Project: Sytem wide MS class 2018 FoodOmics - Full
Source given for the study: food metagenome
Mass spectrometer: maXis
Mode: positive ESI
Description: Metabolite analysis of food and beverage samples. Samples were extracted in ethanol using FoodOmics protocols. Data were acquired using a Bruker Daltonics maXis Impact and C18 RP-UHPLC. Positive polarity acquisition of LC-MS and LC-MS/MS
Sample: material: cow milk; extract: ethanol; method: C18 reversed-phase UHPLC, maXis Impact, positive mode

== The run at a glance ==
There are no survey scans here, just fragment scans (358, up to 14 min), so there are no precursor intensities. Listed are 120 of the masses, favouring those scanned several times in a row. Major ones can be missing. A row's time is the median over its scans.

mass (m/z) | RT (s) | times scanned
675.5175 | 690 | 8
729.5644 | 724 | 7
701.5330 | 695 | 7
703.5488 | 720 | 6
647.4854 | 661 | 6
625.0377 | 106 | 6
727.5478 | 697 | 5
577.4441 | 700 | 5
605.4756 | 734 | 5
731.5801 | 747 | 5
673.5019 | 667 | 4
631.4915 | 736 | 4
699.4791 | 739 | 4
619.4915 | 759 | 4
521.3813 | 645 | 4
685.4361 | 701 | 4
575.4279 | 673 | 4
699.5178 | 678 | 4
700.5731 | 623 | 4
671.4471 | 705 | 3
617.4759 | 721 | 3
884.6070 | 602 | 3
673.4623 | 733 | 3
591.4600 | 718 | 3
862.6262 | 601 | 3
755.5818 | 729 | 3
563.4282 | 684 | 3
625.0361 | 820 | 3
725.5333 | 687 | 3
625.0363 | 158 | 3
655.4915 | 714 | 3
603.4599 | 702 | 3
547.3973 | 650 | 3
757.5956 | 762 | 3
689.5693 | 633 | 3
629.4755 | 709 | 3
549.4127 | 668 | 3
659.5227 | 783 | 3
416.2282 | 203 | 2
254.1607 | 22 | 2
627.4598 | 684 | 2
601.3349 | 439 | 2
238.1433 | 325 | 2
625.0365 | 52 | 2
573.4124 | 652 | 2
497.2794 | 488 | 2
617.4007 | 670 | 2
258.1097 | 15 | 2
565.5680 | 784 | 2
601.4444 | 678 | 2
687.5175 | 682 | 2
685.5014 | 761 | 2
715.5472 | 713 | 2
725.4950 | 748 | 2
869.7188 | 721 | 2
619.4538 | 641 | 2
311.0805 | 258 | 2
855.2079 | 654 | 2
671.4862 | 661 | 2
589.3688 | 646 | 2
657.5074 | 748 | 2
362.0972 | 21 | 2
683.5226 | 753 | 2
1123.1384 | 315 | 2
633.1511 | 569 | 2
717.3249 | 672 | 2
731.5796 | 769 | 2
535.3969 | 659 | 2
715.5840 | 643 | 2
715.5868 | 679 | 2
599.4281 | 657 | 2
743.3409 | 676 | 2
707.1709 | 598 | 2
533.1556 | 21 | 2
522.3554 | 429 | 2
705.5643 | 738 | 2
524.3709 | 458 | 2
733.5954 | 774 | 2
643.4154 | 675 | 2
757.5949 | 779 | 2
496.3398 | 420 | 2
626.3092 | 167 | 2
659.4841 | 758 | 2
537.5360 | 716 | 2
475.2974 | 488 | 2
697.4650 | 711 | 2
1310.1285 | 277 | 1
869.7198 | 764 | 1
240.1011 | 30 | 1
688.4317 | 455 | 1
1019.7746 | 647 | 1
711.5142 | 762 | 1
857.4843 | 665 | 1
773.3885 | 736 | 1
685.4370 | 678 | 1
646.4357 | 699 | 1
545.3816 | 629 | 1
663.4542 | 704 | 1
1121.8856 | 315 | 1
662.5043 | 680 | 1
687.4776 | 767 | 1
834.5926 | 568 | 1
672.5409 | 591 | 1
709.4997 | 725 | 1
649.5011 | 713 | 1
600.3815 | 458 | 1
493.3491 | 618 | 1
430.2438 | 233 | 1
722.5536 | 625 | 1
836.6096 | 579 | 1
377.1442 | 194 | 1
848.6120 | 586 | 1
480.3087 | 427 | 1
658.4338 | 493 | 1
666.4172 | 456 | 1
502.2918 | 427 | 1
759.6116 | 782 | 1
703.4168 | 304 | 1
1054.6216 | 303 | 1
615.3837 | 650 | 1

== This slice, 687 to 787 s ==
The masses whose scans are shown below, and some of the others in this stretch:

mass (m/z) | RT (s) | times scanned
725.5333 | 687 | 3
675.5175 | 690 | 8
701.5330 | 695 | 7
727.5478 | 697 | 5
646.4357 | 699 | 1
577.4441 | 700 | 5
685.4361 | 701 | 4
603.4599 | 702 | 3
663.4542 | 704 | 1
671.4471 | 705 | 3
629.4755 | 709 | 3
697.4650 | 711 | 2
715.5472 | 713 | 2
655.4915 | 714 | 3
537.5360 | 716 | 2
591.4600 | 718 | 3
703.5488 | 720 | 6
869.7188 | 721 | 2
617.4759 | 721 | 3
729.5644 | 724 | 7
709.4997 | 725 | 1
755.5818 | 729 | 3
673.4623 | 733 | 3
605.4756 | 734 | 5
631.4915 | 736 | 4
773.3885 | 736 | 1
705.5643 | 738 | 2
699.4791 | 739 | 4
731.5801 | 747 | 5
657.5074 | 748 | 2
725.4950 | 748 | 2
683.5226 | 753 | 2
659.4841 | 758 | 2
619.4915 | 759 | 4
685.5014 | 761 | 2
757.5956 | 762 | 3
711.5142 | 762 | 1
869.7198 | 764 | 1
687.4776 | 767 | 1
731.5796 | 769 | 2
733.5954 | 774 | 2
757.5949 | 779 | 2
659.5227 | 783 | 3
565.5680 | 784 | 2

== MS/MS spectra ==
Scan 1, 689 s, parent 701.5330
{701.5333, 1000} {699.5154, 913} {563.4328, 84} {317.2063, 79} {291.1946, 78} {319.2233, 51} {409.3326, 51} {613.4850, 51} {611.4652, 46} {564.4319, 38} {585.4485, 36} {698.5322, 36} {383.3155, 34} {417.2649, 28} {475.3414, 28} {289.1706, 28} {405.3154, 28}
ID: Tentative composition C41H74NaO7+. A better scan would help confirm this.

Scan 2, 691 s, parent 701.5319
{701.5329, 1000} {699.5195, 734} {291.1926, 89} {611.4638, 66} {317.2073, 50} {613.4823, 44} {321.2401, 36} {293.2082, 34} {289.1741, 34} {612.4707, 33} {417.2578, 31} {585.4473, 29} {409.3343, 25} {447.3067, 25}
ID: Tentative composition C41H74NaO7+. A better scan would help confirm this.

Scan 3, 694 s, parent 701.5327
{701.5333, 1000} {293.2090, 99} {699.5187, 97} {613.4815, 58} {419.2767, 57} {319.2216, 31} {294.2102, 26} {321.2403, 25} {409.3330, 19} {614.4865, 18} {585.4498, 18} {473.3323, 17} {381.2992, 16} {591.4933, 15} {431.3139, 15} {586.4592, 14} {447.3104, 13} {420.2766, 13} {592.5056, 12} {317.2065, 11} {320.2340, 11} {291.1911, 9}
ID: Tentative composition C41H74NaO7+.
Peak assignments:
293.2090: C16H30NaO3+
320.2340: C20H32O3+•
321.2403: C18H34NaO3+
381.2992: C23H41O4+
447.3104: C27H43O5+
585.4498: C35H62NaO5+
591.4933: C35H68NaO5+
592.5056: C37H68O5+•
701.5333: precursor

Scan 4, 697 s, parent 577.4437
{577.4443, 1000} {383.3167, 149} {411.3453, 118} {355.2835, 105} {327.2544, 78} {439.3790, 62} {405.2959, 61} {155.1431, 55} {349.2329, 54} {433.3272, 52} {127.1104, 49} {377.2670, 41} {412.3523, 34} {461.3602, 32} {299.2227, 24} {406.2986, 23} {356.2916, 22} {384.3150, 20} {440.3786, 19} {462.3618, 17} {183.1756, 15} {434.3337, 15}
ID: Ion formula C33H62NaO6+; adduct and structure open. Likely class: Glycerolipids.
Peak assignments:
155.1431: C10H19O+
349.2329: C19H34NaO4+
355.2835: C21H39O4+
377.2670: C21H38NaO4+
405.2959: C23H42NaO4+
433.3272: C25H46NaO4+
439.3790: C27H51O4+
461.3602: C27H50NaO4+
577.4443: precursor

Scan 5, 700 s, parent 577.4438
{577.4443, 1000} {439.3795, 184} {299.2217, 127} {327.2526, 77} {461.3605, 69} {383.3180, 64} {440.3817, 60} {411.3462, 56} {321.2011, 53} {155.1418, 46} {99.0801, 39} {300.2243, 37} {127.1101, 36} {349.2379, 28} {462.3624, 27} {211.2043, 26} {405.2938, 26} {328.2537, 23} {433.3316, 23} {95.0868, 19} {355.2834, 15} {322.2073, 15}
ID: Tentative composition C33H62NaO6+. A better scan would help confirm this.

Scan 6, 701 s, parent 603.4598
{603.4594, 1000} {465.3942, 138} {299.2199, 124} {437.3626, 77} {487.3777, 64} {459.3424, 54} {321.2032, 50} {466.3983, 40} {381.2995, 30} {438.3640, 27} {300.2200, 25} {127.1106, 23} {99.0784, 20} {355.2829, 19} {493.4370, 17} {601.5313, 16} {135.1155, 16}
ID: Tentative composition C35H64NaO6+.
Peak assignments:
127.1106: C8H15O+
321.2032: C17H30NaO4+
355.2829: C21H39O4+
381.2995: C23H41O4+
437.3626: C27H49O4+
459.3424: C27H48NaO4+
465.3942: C29H53O4+
493.4370: C33H58NaO+
603.4594: precursor

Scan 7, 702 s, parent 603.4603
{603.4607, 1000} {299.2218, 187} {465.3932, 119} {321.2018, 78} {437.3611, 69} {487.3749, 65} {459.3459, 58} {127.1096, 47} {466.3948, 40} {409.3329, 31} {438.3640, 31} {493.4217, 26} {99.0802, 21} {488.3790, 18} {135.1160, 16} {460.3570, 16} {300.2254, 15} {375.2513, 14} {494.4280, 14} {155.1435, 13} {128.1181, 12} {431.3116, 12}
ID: Tentative composition C35H64NaO6+.
Peak assignments:
99.0802: C6H11O+
135.1160: C10H15+
155.1435: C10H19O+
299.2218: C17H31O4+
321.2018: C17H30NaO4+
375.2513: C21H36NaO4+
431.3116: C25H44NaO4+
465.3932: C29H53O4+
487.3749: C29H52NaO4+
493.4217: C29H58NaO4+
603.4607: precursor

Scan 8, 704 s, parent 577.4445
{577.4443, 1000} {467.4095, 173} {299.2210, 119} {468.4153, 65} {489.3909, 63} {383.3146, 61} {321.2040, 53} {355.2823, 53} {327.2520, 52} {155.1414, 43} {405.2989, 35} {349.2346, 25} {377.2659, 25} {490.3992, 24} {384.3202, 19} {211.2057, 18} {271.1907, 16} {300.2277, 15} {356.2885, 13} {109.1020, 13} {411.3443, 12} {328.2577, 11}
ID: Tentative composition C33H62NaO6+.
Peak assignments:
211.2057: C14H27O+
271.1907: C15H27O4+
299.2210: C17H31O4+
321.2040: C17H30NaO4+
327.2520: C19H35O4+
349.2346: C19H34NaO4+
377.2659: C21H38NaO4+
383.3146: C23H43O4+
467.4095: C29H55O4+
577.4443: precursor

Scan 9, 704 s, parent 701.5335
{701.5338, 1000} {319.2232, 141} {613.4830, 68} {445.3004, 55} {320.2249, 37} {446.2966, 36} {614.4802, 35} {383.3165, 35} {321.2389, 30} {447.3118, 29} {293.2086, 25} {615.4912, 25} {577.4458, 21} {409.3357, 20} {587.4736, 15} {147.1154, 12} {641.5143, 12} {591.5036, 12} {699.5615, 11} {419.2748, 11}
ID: Tentative composition C41H74NaO7+.
Peak assignments:
293.2086: C16H30NaO3+
319.2232: C18H32NaO3+
321.2389: C18H34NaO3+
383.3165: C23H43O4+
419.2748: C23H40NaO5+
577.4458: C35H61O6+
613.4830: C39H65O5+
641.5143: C41H69O5+
701.5338: precursor

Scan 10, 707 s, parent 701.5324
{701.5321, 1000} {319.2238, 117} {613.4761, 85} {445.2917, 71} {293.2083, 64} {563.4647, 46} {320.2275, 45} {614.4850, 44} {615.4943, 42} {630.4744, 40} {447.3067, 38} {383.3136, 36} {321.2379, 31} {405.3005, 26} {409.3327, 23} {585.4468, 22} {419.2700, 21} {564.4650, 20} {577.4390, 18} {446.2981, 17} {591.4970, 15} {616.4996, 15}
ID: Tentative composition C41H74NaO7+.
Peak assignments:
293.2083: C16H30NaO3+
319.2238: C18H32NaO3+
405.3005: C25H41O4+
445.2917: C25H42NaO5+
446.2981: C25H43NaO5+•
447.3067: C25H44NaO5+
585.4468: C35H62NaO5+
614.4850: C37H67NaO5+•
615.4943: C37H68NaO5+
701.5321: precursor

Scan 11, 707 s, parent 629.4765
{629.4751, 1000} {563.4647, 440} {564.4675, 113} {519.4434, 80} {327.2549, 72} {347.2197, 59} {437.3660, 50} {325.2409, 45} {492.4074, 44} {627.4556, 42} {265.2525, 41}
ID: Tentative composition C37H66NaO6+.
Peak assignments:
265.2525: C18H33O+
629.4751: precursor

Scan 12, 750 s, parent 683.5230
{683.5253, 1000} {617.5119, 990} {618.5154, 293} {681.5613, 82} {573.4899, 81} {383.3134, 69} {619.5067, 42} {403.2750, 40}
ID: Likely inorganic or metal-containing ion.

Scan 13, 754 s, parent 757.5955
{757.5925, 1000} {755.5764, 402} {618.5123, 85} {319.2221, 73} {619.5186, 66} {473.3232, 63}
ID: Ion formula C45H82NaO7+; adduct and structure open. A better scan would help confirm this.

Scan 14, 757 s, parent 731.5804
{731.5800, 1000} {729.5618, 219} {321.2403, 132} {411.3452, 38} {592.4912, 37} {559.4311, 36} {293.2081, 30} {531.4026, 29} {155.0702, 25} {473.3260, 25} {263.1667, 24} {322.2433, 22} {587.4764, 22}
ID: Tentative composition C43H80NaO7+.

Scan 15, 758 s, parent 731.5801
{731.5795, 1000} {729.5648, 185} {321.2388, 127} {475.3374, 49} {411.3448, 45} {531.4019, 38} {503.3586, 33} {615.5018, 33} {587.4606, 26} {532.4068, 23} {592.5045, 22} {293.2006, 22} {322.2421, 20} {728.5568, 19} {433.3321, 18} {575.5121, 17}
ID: Tentative composition C43H80NaO7+.

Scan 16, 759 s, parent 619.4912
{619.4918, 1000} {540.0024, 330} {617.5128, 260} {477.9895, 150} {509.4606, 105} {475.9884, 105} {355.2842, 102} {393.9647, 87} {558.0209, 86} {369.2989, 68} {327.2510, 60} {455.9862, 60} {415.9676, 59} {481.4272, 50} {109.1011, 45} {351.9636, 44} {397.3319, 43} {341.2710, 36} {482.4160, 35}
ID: Ion formula C36H68NaO6+; adduct and structure open.

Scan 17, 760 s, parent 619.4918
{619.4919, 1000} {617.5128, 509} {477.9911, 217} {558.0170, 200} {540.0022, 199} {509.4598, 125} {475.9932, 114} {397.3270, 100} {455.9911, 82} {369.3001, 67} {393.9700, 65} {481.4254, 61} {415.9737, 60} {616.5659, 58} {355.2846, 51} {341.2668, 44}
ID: Ion formula C36H68NaO6+; adduct and structure open.

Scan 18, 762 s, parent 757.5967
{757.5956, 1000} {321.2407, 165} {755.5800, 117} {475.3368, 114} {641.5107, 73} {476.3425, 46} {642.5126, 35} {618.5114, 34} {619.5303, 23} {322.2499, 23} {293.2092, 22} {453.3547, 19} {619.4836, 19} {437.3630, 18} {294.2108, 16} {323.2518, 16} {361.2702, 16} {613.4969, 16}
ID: Tentative composition C45H82NaO7+.
Peak assignments:
293.2092: C16H30NaO3+
322.2499: C20H34O3+•
361.2702: C21H38NaO3+
437.3630: C27H49O4+
475.3368: C27H48NaO5+
619.5303: C39H71O5+
641.5107: C39H70NaO5+
757.5956: precursor

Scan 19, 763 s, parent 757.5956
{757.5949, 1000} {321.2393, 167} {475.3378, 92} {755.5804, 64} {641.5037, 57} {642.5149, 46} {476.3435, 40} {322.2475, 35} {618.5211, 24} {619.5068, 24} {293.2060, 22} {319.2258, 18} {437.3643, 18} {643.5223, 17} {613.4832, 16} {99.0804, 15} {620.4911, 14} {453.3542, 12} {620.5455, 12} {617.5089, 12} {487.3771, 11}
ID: Tentative composition C45H82NaO7+.
Peak assignments:
99.0804: C6H11O+
319.2258: C20H31O3+
321.2393: C18H34NaO3+
453.3542: C25H50NaO5+
475.3378: C27H48NaO5+
487.3771: C31H51O4+
617.5089: C37H70NaO5+
618.5211: C39H70O5+•
619.5068: C42H67O3+
757.5949: precursor

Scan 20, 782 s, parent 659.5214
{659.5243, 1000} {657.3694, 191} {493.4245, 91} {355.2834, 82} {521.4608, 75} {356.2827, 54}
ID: Ion formula C39H72NaO6+; adduct and structure open. A better scan would help confirm this.

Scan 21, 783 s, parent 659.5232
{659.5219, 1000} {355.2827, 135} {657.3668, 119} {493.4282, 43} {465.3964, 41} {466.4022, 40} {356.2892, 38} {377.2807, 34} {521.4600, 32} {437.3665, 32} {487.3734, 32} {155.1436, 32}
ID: Ion formula C39H72NaO6+; adduct and structure open. A better scan would help confirm this.

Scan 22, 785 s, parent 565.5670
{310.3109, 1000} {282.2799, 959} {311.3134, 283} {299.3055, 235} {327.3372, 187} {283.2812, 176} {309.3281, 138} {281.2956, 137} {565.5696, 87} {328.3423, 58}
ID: Likely N-[2-(hexadecanoylamino)ethyl]octadecanamide, CCCCCCCCCCCCCCCCCC(=O)NCCNC(=O)CCCCCCCCCCCCCCC or a close isomer (C36H72N2O2, [M+H]+). Likely class: Fatty Acyls.
Peak assignments:
281.2956: C18H37N2+
282.2799: C18H36NO+
299.3055: C18H39N2O+
310.3109: C20H40NO+
327.3372: C20H43N2O+
565.5696: precursor

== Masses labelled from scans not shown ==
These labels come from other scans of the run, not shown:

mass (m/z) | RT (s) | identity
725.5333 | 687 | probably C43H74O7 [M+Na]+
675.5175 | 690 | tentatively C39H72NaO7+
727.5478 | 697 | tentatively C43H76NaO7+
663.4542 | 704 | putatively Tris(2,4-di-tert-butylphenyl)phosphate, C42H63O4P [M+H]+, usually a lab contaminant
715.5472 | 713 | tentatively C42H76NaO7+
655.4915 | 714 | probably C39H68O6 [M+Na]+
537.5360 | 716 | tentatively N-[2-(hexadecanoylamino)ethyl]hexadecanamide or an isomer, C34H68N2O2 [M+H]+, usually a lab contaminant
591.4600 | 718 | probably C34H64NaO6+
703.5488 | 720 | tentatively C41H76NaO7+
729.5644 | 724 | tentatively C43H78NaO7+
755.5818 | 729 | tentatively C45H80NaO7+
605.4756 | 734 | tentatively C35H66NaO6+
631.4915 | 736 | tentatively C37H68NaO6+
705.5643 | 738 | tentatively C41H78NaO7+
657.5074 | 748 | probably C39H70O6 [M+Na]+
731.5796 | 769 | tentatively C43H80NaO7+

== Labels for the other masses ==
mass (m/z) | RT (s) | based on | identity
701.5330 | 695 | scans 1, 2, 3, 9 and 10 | tentatively C41H74NaO7+
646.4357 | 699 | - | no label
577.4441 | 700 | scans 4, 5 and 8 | C33H62NaO6+
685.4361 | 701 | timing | probably [M+Na]+ of the molecule that gives 663.4542 (putatively Tris(2,4-di-tert-butylphenyl)phosphate), usually a lab contaminant
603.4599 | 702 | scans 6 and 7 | tentatively C35H64NaO6+
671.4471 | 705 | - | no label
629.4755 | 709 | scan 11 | tentatively C37H66NaO6+
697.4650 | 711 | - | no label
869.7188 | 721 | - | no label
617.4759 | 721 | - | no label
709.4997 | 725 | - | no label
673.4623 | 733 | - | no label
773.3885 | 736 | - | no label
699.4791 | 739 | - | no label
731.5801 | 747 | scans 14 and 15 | tentatively C43H80NaO7+
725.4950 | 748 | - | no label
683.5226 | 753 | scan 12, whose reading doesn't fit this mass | no label
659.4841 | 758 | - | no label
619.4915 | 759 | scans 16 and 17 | probably C36H68NaO6+
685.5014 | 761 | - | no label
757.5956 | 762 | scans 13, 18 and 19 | probably C45H82NaO7+
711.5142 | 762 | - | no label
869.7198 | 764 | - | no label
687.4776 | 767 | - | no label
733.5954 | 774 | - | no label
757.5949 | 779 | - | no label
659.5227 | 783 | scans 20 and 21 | probably C39H72NaO6+
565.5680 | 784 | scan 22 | likely N-[2-(hexadecanoylamino)ethyl]octadecanamide or an isomer, C36H72N2O2 [M+H]+, usually a lab contaminant

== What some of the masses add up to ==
- At 704 s, 2 masses probably come from one molecule, putatively Tris(2,4-di-tert-butylphenyl)phosphate (C42H63O4P), usually a lab contaminant: 663.4542 [M+H]+ and 685.4361 [M+Na]+.